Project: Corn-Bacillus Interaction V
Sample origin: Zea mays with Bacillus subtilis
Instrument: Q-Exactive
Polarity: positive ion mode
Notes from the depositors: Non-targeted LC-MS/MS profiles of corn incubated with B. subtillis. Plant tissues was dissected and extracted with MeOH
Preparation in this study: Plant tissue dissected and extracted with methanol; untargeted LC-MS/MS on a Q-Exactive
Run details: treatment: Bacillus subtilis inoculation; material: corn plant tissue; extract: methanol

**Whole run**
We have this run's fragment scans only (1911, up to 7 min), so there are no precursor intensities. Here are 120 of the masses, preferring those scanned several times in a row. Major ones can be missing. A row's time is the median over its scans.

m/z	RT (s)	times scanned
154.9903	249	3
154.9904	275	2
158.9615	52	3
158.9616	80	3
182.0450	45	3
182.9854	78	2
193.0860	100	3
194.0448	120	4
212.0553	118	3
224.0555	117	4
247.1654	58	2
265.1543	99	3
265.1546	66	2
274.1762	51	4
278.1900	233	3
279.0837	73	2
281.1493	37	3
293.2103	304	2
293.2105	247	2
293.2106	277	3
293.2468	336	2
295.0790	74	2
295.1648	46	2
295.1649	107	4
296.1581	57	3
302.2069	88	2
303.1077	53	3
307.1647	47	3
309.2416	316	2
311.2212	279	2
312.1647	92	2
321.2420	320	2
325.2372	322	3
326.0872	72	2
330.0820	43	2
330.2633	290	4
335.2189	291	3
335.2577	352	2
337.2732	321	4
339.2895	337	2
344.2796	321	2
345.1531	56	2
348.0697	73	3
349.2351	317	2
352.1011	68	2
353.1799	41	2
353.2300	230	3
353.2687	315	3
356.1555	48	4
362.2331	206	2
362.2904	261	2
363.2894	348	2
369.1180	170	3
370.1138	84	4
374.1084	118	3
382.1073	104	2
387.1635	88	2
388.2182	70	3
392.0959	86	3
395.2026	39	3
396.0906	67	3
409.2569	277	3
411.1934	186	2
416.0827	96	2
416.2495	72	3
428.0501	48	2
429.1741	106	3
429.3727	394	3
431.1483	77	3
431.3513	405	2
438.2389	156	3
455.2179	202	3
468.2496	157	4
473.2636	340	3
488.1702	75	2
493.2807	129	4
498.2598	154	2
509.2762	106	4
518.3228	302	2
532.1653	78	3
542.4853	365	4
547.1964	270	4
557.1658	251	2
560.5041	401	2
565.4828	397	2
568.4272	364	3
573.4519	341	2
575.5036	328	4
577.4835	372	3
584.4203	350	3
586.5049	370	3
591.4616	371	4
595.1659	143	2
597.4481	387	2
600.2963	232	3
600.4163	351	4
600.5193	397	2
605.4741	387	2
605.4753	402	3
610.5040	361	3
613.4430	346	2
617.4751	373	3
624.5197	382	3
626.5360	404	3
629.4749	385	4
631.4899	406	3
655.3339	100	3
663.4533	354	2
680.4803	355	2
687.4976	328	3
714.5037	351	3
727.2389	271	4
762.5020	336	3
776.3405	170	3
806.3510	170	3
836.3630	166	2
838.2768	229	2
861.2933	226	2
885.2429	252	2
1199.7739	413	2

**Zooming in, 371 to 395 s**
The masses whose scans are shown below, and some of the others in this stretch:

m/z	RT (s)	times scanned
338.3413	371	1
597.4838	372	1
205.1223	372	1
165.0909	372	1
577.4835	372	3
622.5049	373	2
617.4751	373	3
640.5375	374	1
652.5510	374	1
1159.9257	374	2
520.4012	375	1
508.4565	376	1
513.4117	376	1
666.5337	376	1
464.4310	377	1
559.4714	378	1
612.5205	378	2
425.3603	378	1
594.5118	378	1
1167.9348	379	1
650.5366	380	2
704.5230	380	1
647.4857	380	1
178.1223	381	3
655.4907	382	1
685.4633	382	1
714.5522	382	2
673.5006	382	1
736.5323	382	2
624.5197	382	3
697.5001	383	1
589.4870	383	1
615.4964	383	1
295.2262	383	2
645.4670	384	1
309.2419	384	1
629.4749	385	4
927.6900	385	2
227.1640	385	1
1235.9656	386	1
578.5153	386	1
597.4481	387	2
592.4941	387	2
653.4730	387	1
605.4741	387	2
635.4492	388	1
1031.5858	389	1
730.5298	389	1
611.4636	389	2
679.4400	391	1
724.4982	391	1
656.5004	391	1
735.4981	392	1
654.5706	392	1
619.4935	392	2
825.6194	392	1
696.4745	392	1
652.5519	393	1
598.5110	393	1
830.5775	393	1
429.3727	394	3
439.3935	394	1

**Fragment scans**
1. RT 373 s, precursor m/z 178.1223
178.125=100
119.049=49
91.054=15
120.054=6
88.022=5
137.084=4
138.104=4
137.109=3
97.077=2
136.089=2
Formula candidates: C11H16NO+ 0.71. The first would be C11H15NO as [M+H]+. Under C11H16NO+: fragment formulas: 119.049 C8H7O+, 91.054 C7H7+. Neutral losses: C3H9N to 119.049.

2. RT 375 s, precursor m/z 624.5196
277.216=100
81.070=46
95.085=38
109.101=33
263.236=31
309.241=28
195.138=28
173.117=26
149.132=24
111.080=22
C37H70NO6+; most likely C37H66O6 as [M+NH4]+. No structure assigned.
Annotated peaks:
- 81.070: C6H9+
- 95.085: C7H11+
- 109.101: C8H13+
- 111.080: C7H11O+
- 149.132: C11H17+
- 173.117: C9H17O3+
- 195.138: C12H19O2+
- 263.236: C18H31O+
- 277.216: C18H29O2+
- 309.241: C19H33O3+

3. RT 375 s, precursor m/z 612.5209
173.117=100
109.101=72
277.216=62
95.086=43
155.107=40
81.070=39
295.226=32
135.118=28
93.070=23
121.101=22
Tentative composition C36H70NO6+.
Annotated peaks:
- 81.070: C6H9+
- 93.070: C7H9+
- 95.086: C7H11+
- 109.101: C8H13+
- 121.101: C9H13+
- 155.107: C9H15O2+
- 173.117: C9H17O3+
- 277.216: C18H29O2+
- 295.226: C18H31O3+

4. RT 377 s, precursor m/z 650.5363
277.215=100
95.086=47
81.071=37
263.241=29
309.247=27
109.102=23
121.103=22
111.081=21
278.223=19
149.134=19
Tentative composition C39H72NO6+.
Annotated peaks:
- 81.071: C6H9+
- 95.086: C7H11+
- 109.102: C8H13+
- 111.081: C7H11O+
- 277.215: C18H29O2+
- 278.223: C18H30O2+•
- 309.247: C22H31N+•

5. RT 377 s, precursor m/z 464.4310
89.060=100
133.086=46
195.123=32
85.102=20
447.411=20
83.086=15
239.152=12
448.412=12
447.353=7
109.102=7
Tentatively 2-[2-[2-(2-octadecoxyethoxy)ethoxy]ethoxy]ethanol, CCCCCCCCCCCCCCCCCCOCCOCCOCCOCCO or a related isomer (C26H54O5, [M+NH4]+). Class: Organooxygen compounds.
Candidates for C26H54O5 [M+NH4]+, with the chance of each:
- 0.35 2-[2-[2-(2-octadecoxyethoxy)ethoxy]ethoxy]ethanol, CCCCCCCCCCCCCCCCCCOCCOCCOCCOCCO
- 0.65 none of these
Annotated peaks:
- 83.086: C6H11+
- 85.102: C6H13+
- 109.102: C8H13+
- 195.123: C8H19O5+

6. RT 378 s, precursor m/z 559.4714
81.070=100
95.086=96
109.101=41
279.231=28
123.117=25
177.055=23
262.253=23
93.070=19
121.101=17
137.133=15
Tentative composition C36H63O4+.
Annotated peaks:
- 81.070: C6H9+
- 93.070: C7H9+
- 95.086: C7H11+
- 109.101: C8H13+
- 121.101: C9H13+
- 123.117: C9H15+
- 137.133: C10H17+
- 177.055: C10H9O3+
- 279.231: C18H31O2+

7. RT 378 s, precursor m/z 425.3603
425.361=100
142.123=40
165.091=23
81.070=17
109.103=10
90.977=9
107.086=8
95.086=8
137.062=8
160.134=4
Ion formula C24H50NaO4+; adduct and structure open. Another ion of the same compound would help confirm this.

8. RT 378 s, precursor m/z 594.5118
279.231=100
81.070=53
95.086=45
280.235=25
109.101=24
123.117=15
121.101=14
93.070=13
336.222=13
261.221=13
Tentative composition C36H68NO5+.
Annotated peaks:
- 81.070: C6H9+
- 93.070: C7H9+
- 95.086: C7H11+
- 109.101: C8H13+
- 121.101: C9H13+
- 123.117: C9H15+
- 261.221: C18H29O+
- 279.231: C18H31O2+

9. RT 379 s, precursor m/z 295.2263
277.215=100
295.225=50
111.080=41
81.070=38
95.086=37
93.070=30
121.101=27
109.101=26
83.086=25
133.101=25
Ion formula C18H31O3+; adduct and structure open.
Annotated peaks:
- 81.070: C6H9+
- 83.086: C6H11+
- 93.070: C7H9+
- 95.086: C7H11+
- 109.101: C8H13+
- 111.080: C7H11O+
- 121.101: C9H13+
- 133.101: C10H13+
- 277.215: C18H29O2+ (loss of H2O)
- 295.225: precursor

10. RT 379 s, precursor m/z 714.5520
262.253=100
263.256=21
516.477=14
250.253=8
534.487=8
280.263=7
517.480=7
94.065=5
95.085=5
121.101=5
A weak lead: HexCer 34:2;O3, C40H75NO9, [M+H]+.
Annotated peaks:
- 94.065: C6H8N+
- 95.085: C7H11+
- 121.101: C9H13+
- 250.253: C17H32N+
- 262.253: C18H32N+
- 280.263: C18H34NO+
- 516.477: C34H62NO2+
- 534.487: C34H64NO3+

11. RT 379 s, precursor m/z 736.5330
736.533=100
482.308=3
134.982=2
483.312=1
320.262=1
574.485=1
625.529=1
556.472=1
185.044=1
Comes out with scan 10, and together they fit one molecule, C40H75NO9, as [M+H]+ there and [M+Na]+ here. That would make the ion C40H75NNaO9+.
Annotated peaks:
- 185.044: C8H9O5+
- 556.472: C34H63NNaO3+
- 736.533: precursor

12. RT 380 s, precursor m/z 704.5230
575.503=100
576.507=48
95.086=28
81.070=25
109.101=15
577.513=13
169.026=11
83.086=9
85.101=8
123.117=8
C38H75NO8P+; most likely C38H71O8P as [M+NH4]+. No structure assigned. Class: Glycerophospholipids.
Annotated peaks:
- 81.070: C6H9+
- 83.086: C6H11+
- 85.101: C6H13+
- 95.086: C7H11+
- 109.101: C8H13+
- 123.117: C9H15+
- 169.026: C4H10O5P+
- 575.503: C37H67O4+

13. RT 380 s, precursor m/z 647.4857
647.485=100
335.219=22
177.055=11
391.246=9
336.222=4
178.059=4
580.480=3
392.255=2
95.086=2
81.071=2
C37H68NaO7+; most likely C37H68O7 as [M+Na]+. No structure assigned.
Annotated peaks:
- 81.071: C6H9+
- 95.086: C7H11+
- 177.055: C10H9O3+
- 335.219: C18H32NaO4+
- 391.246: C21H36NaO5+
- 647.485: precursor

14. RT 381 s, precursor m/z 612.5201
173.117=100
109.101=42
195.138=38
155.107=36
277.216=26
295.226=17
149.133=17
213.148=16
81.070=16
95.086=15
Tentative composition C36H70NO6+.
Annotated peaks:
- 81.070: C6H9+
- 95.086: C7H11+
- 109.101: C8H13+
- 149.133: C11H17+
- 155.107: C9H15O2+
- 173.117: C9H17O3+
- 195.138: C12H19O2+
- 213.148: C12H21O3+
- 277.216: C18H29O2+
- 295.226: C18H31O3+

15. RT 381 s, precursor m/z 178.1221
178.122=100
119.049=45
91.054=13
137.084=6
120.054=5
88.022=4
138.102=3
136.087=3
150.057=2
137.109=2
Ion formula C11H16NO+; adduct and structure open.
Annotated peaks:
- 91.054: C7H7+ (loss of C4H9NO)
- 119.049: C8H7O+ (loss of C3H9N)
- 137.084: C8H11NO+•
- 178.122: precursor

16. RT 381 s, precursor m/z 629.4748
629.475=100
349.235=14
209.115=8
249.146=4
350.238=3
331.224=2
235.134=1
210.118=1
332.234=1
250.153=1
Appears at about the same time as scan 2, and together they fit one molecule, C37H66O6, as [M+NH4]+ there and [M+Na]+ here. The ion is then C37H66NaO6+.
Annotated peaks:
- 209.115: C10H18NaO3+
- 235.134: C14H19O3+
- 249.146: C13H22NaO3+
- 331.224: C19H32NaO3+
- 629.475: precursor

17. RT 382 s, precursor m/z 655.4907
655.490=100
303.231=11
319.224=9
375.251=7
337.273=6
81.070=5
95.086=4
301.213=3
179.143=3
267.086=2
C39H68NaO6+; most likely C39H68O6 as [M+Na]+. No structure assigned. This scan alone may not settle the call.
Annotated peaks:
- 81.070: C6H9+
- 95.086: C7H11+
- 179.143: C12H19O+
- 301.213: C18H30NaO2+
- 319.224: C18H32NaO3+
- 655.490: precursor

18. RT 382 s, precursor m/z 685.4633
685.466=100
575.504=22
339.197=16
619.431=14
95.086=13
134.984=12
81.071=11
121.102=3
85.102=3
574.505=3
Small ions: 121.102 C9H13+, 95.086 C7H11+, 85.102 C6H13+, 81.071 C6H9+.

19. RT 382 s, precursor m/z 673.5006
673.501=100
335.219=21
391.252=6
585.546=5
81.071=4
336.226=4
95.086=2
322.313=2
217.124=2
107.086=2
Small ions: 107.086 C8H11+, 95.086 C7H11+, 81.071 C6H9+.

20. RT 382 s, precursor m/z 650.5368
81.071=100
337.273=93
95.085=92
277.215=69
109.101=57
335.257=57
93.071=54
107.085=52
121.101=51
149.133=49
Appears at about the same time as scan 17, and together they fit one molecule, C39H68O6, as [M+Na]+ there and [M+NH4]+ here. The ion is then C39H72NO6+.
Annotated peaks:
- 81.071: C6H9+
- 93.071: C7H9+
- 95.085: C7H11+
- 107.085: C8H11+
- 109.101: C8H13+
- 121.101: C9H13+
- 149.133: C11H17+
- 277.215: C18H29O2+
- 335.257: C21H35O3+
- 337.273: C21H37O3+

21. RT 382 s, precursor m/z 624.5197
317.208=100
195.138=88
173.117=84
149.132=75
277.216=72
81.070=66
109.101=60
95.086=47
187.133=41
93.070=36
C37H70NO6+; most likely C37H66O6 as [M+NH4]+. No structure assigned.
Annotated peaks:
- 81.070: C6H9+
- 93.070: C7H9+
- 95.086: C7H11+
- 109.101: C8H13+
- 149.132: C11H17+
- 173.117: C9H17O3+
- 187.133: C10H19O3+
- 195.138: C12H19O2+
- 277.216: C18H29O2+

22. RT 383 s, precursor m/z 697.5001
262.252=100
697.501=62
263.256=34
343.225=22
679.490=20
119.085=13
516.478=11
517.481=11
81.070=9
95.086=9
Neutral losses: H2O to 679.490. Small ions: 119.085 C9H11+, 95.086 C7H11+, 81.070 C6H9+.

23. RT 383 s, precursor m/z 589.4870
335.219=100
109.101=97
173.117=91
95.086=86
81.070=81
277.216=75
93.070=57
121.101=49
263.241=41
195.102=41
Appears at about the same time as scan 2, and together they fit one molecule, C37H66O6, as [M+NH4]+ there and [M+H-H2O]+ here. Without that clue: Small ions: 121.101 C9H13+, 109.101 C8H13+, 95.086 C7H11+, 93.070 C7H9+, 81.070 C6H9+.

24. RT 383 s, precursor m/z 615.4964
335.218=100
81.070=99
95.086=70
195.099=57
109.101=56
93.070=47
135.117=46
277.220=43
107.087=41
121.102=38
Tentative composition C39H67O5+. This scan alone may not settle the call.

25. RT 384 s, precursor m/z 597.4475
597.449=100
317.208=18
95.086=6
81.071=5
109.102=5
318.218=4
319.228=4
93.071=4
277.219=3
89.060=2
Tentative composition C36H62NaO5+.
Candidates for C36H62O5 [M+Na]+, with the chance of each:
- 0.27 CCCCCC=CCC=CCCCCCCCC(=O)OOOC(=O)CCCCCCCC=CCC=CCCCCC
- 0.73 none of these
Annotated peaks:
- 81.071: C6H9+
- 93.071: C7H9+
- 95.086: C7H11+
- 109.102: C8H13+
- 317.208: C18H30NaO3+
- 319.228: C20H31O3+
- 597.449: precursor

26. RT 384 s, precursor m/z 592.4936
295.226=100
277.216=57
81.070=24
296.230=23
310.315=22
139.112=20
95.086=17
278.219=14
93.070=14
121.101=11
C36H66NO5+; most likely C36H62O5 as [M+NH4]+. No structure assigned.
Annotated peaks:
- 81.070: C6H9+
- 93.070: C7H9+
- 95.086: C7H11+
- 121.101: C9H13+
- 139.112: C9H15O+
- 277.216: C18H29O2+
- 295.226: C18H31O3+

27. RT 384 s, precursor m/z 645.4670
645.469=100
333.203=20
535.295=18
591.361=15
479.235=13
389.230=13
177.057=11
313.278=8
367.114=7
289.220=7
Tentative composition C37H66NaO7+. This scan alone may not settle the call.

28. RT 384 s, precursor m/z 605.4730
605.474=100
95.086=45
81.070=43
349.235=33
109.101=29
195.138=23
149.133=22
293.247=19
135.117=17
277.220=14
C35H66NaO6+; most likely C35H66O6 as [M+Na]+. No structure assigned. This scan alone may not settle the call.
Annotated peaks:
- 81.070: C6H9+
- 95.086: C7H11+
- 109.101: C8H13+
- 135.117: C10H15+
- 149.133: C11H17+
- 195.138: C12H19O2+
- 349.235: C19H34NaO4+
- 605.474: precursor

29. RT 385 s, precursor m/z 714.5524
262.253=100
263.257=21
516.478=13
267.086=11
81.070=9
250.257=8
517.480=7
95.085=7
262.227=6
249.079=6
A weak lead: HexCer 34:2;O3, C40H75NO9, [M+H]+. This scan alone may not settle the call.
Annotated peaks:
- 81.070: C6H9+
- 95.085: C7H11+
- 262.253: C18H32N+
- 267.086: C13H15O6+
- 516.478: C34H62NO2+

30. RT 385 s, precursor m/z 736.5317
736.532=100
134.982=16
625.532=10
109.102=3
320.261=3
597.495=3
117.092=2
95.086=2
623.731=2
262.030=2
Elutes with scan 10, and together they fit one molecule, C40H75NO9, as [M+H]+ there and [M+Na]+ here. So this ion is probably C40H75NNaO9+.

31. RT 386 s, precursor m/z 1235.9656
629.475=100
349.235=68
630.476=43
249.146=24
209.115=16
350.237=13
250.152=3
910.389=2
Elutes with scan 2, and together they fit one molecule, C37H66O6, as [M+NH4]+ there and [2M+Na]+ here. So this ion is probably C74H132NaO12+.

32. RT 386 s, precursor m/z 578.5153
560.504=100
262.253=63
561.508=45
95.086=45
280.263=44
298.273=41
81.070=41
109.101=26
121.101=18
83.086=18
C36H68NO4+; most likely C36H67NO4 as [M+H]+. No structure assigned.
Annotated peaks:
- 81.070: C6H9+
- 83.086: C6H11+
- 95.086: C7H11+
- 109.101: C8H13+
- 121.101: C9H13+
- 262.253: C18H32N+
- 280.263: C18H34NO+
- 298.273: C18H36NO2+
- 560.504: C36H66NO3+ (loss of H2O)

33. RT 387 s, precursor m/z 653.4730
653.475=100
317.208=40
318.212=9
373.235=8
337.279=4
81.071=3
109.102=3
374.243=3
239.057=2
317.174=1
C39H66NaO6+; most likely C39H66O6 as [M+Na]+. No structure assigned.
Annotated peaks:
- 81.071: C6H9+
- 109.102: C8H13+
- 317.208: C18H30NaO3+
- 653.475: precursor

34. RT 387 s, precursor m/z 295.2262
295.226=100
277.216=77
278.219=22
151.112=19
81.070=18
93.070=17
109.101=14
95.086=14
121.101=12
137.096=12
Ion formula C18H31O3+; adduct and structure open. Class: Fatty Acyls.
Annotated peaks:
- 81.070: C6H9+
- 93.070: C7H9+
- 95.086: C7H11+
- 109.101: C8H13+
- 121.101: C9H13+
- 137.096: C9H13O+
- 151.112: C10H15O+
- 277.216: C18H29O2+ (loss of H2O)
- 295.226: precursor

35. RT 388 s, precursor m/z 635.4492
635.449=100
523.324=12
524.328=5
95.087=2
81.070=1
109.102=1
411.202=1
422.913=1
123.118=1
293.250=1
C35H64NaO8+; most likely C35H64O8 as [M+Na]+. No structure assigned. Class: Fatty Acyls.
Annotated peaks:
- 81.070: C6H9+
- 95.087: C7H11+
- 109.102: C8H13+
- 123.118: C9H15+
- 523.324: C27H48NaO8+
- 635.449: precursor

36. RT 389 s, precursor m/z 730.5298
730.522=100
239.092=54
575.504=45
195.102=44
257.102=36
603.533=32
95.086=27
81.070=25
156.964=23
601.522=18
Formula candidates: C40H76NO8S+ 0.15. Small ions: 95.086 C7H11+, 81.070 C6H9+.

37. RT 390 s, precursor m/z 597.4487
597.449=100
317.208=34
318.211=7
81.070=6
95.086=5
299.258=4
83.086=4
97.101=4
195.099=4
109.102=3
Elutes with scan 26, and together they fit one molecule, C36H62O5, as [M+NH4]+ there and [M+Na]+ here. That would make the ion C36H62NaO5+.
Candidates for C36H62O5 [M+Na]+, with the chance of each:
- 0.18 CCCCCC=CCC=CCCCCCCCC(=O)OOOC(=O)CCCCCCCC=CCC=CCCCCC
- 0.05 CCC=CCC=CCC(O)CCCCCCCCC(=O)OC(CC=CCC=CCC)CCCCCCCCC(=O)O
- 0.77 none of these
Annotated peaks:
- 81.070: C6H9+
- 83.086: C6H11+
- 95.086: C7H11+
- 97.101: C7H13+
- 109.102: C8H13+
- 195.099: C9H16NaO3+
- 299.258: C18H35O3+
- 317.208: C18H30NaO3+
- 597.449: precursor

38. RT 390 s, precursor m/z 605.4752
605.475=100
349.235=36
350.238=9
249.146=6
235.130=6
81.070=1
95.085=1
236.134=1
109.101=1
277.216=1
C35H66NaO6+; most likely C35H66O6 as [M+Na]+. No structure assigned.
Annotated peaks:
- 81.070: C6H9+
- 235.130: C12H20NaO3+
- 249.146: C13H22NaO3+
- 349.235: C19H34NaO4+
- 605.475: precursor

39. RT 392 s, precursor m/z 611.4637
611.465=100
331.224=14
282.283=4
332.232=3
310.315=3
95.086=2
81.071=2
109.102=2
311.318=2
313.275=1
Tentative composition C37H64NaO5+.
Annotated peaks:
- 81.071: C6H9+
- 95.086: C7H11+
- 109.102: C8H13+
- 313.275: C19H37O3+
- 331.224: C19H32NaO3+
- 611.465: precursor

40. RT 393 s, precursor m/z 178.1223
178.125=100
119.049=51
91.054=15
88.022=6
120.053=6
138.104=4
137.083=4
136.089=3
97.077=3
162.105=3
Formula candidates: C11H16NO+ 0.72. The first would be C11H15NO as [M+H]+. Under C11H16NO+: fragment formulas: 119.049 C8H7O+, 91.054 C7H7+. Neutral losses: C3H9N to 119.049.

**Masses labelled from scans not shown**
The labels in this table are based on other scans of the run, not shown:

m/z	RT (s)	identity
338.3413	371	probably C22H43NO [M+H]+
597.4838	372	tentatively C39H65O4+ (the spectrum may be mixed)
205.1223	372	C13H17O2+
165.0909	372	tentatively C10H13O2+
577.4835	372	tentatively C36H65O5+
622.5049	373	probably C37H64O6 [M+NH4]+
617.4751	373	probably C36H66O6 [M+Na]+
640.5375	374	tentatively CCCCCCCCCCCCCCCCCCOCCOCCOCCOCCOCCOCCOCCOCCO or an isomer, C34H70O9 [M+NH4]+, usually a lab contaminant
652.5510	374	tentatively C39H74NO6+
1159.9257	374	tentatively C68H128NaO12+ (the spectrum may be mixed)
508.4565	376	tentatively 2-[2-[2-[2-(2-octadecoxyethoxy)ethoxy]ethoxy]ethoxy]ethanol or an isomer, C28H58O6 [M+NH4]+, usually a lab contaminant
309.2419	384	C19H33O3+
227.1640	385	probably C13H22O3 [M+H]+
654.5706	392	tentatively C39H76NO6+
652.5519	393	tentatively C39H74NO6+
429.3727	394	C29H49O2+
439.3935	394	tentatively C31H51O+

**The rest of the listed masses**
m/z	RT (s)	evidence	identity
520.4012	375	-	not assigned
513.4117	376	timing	probably [M+Na]+ of the molecule that gives 508.4565 (C28H58O6), usually a lab contaminant
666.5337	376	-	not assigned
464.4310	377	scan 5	tentatively 2-[2-[2-(2-octadecoxyethoxy)ethoxy]ethoxy]ethanol or an isomer, C26H54O5 [M+NH4]+, usually a lab contaminant
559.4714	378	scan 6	tentatively C36H63O4+
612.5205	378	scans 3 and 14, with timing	probably [M+NH4]+ of the molecule that gives 617.4751 (C36H66O6)
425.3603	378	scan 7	probably C24H50NaO4+
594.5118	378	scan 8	tentatively C36H68NO5+
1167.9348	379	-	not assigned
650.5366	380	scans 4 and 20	tentatively C39H72NO6+
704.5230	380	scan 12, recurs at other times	probably C38H71O8P [M+NH4]+ (perhaps background, or a peak's tail)
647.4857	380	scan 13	probably C37H68O7 [M+Na]+
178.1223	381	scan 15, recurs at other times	C11H16NO+ (perhaps background, or a peak's tail)
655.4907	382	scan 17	probably C39H68O6 [M+Na]+
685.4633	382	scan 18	not assigned
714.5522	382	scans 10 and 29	tentatively HexCer 34:2;O3, C40H75NO9 [M+H]+
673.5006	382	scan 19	not assigned
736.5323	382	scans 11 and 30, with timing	probably [M+Na]+ of the molecule that gives 714.5522 (tentatively HexCer 34:2;O3)
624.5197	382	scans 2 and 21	probably C37H66O6 [M+NH4]+
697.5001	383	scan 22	not assigned
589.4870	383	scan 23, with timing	probably [M+H-H2O]+ of the molecule that gives 624.5197 (C37H66O6)
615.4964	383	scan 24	tentatively C39H67O5+
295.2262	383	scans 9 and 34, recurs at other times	C18H31O3+ (perhaps background, or a peak's tail)
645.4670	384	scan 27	tentatively C37H66NaO7+
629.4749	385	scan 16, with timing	probably [M+Na]+ of the molecule that gives 624.5197 (C37H66O6)
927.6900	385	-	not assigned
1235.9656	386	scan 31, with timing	probably [2M+Na]+ of the molecule that gives 624.5197 (C37H66O6)
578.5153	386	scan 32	probably C36H67NO4 [M+H]+
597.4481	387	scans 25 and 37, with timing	probably [M+Na]+ of the molecule that gives 592.4941 (C36H62O5)
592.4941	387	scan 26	probably C36H62O5 [M+NH4]+
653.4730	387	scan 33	probably C39H66O6 [M+Na]+
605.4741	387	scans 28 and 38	probably C35H66O6 [M+Na]+
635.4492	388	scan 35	probably C35H64O8 [M+Na]+
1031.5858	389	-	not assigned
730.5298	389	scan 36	not assigned
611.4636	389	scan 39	tentatively C37H64NaO5+
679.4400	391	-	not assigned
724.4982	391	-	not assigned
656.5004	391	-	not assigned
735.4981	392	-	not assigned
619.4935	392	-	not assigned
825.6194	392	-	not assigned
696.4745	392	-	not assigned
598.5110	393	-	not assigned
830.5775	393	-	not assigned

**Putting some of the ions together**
- At 373 s, 2 masses probably come from one molecule, C36H66O6: 617.4751 [M+Na]+ and 612.5205 [M+NH4]+.
- At 376 s, 2 masses probably come from one molecule, tentatively 2-[2-[2-[2-(2-octadecoxyethoxy)ethoxy]ethoxy]ethoxy]ethanol or an isomer (C28H58O6), usually a lab contaminant: 508.4565 [M+NH4]+ and 513.4117 [M+Na]+.
- At 382 s, 2 masses probably come from one molecule, tentatively HexCer 34:2;O3 (C40H75NO9): 714.5522 [M+H]+ and 736.5323 [M+Na]+.
- At 382 s, 4 masses probably come from one molecule, C37H66O6: 624.5197 [M+NH4]+, 629.4749 [M+Na]+, 589.4870 [M+H-H2O]+ and 1235.9656 [2M+Na]+.
- At 387 s, 2 masses probably come from one molecule, C36H62O5: 592.4941 [M+NH4]+ and 597.4481 [M+Na]+.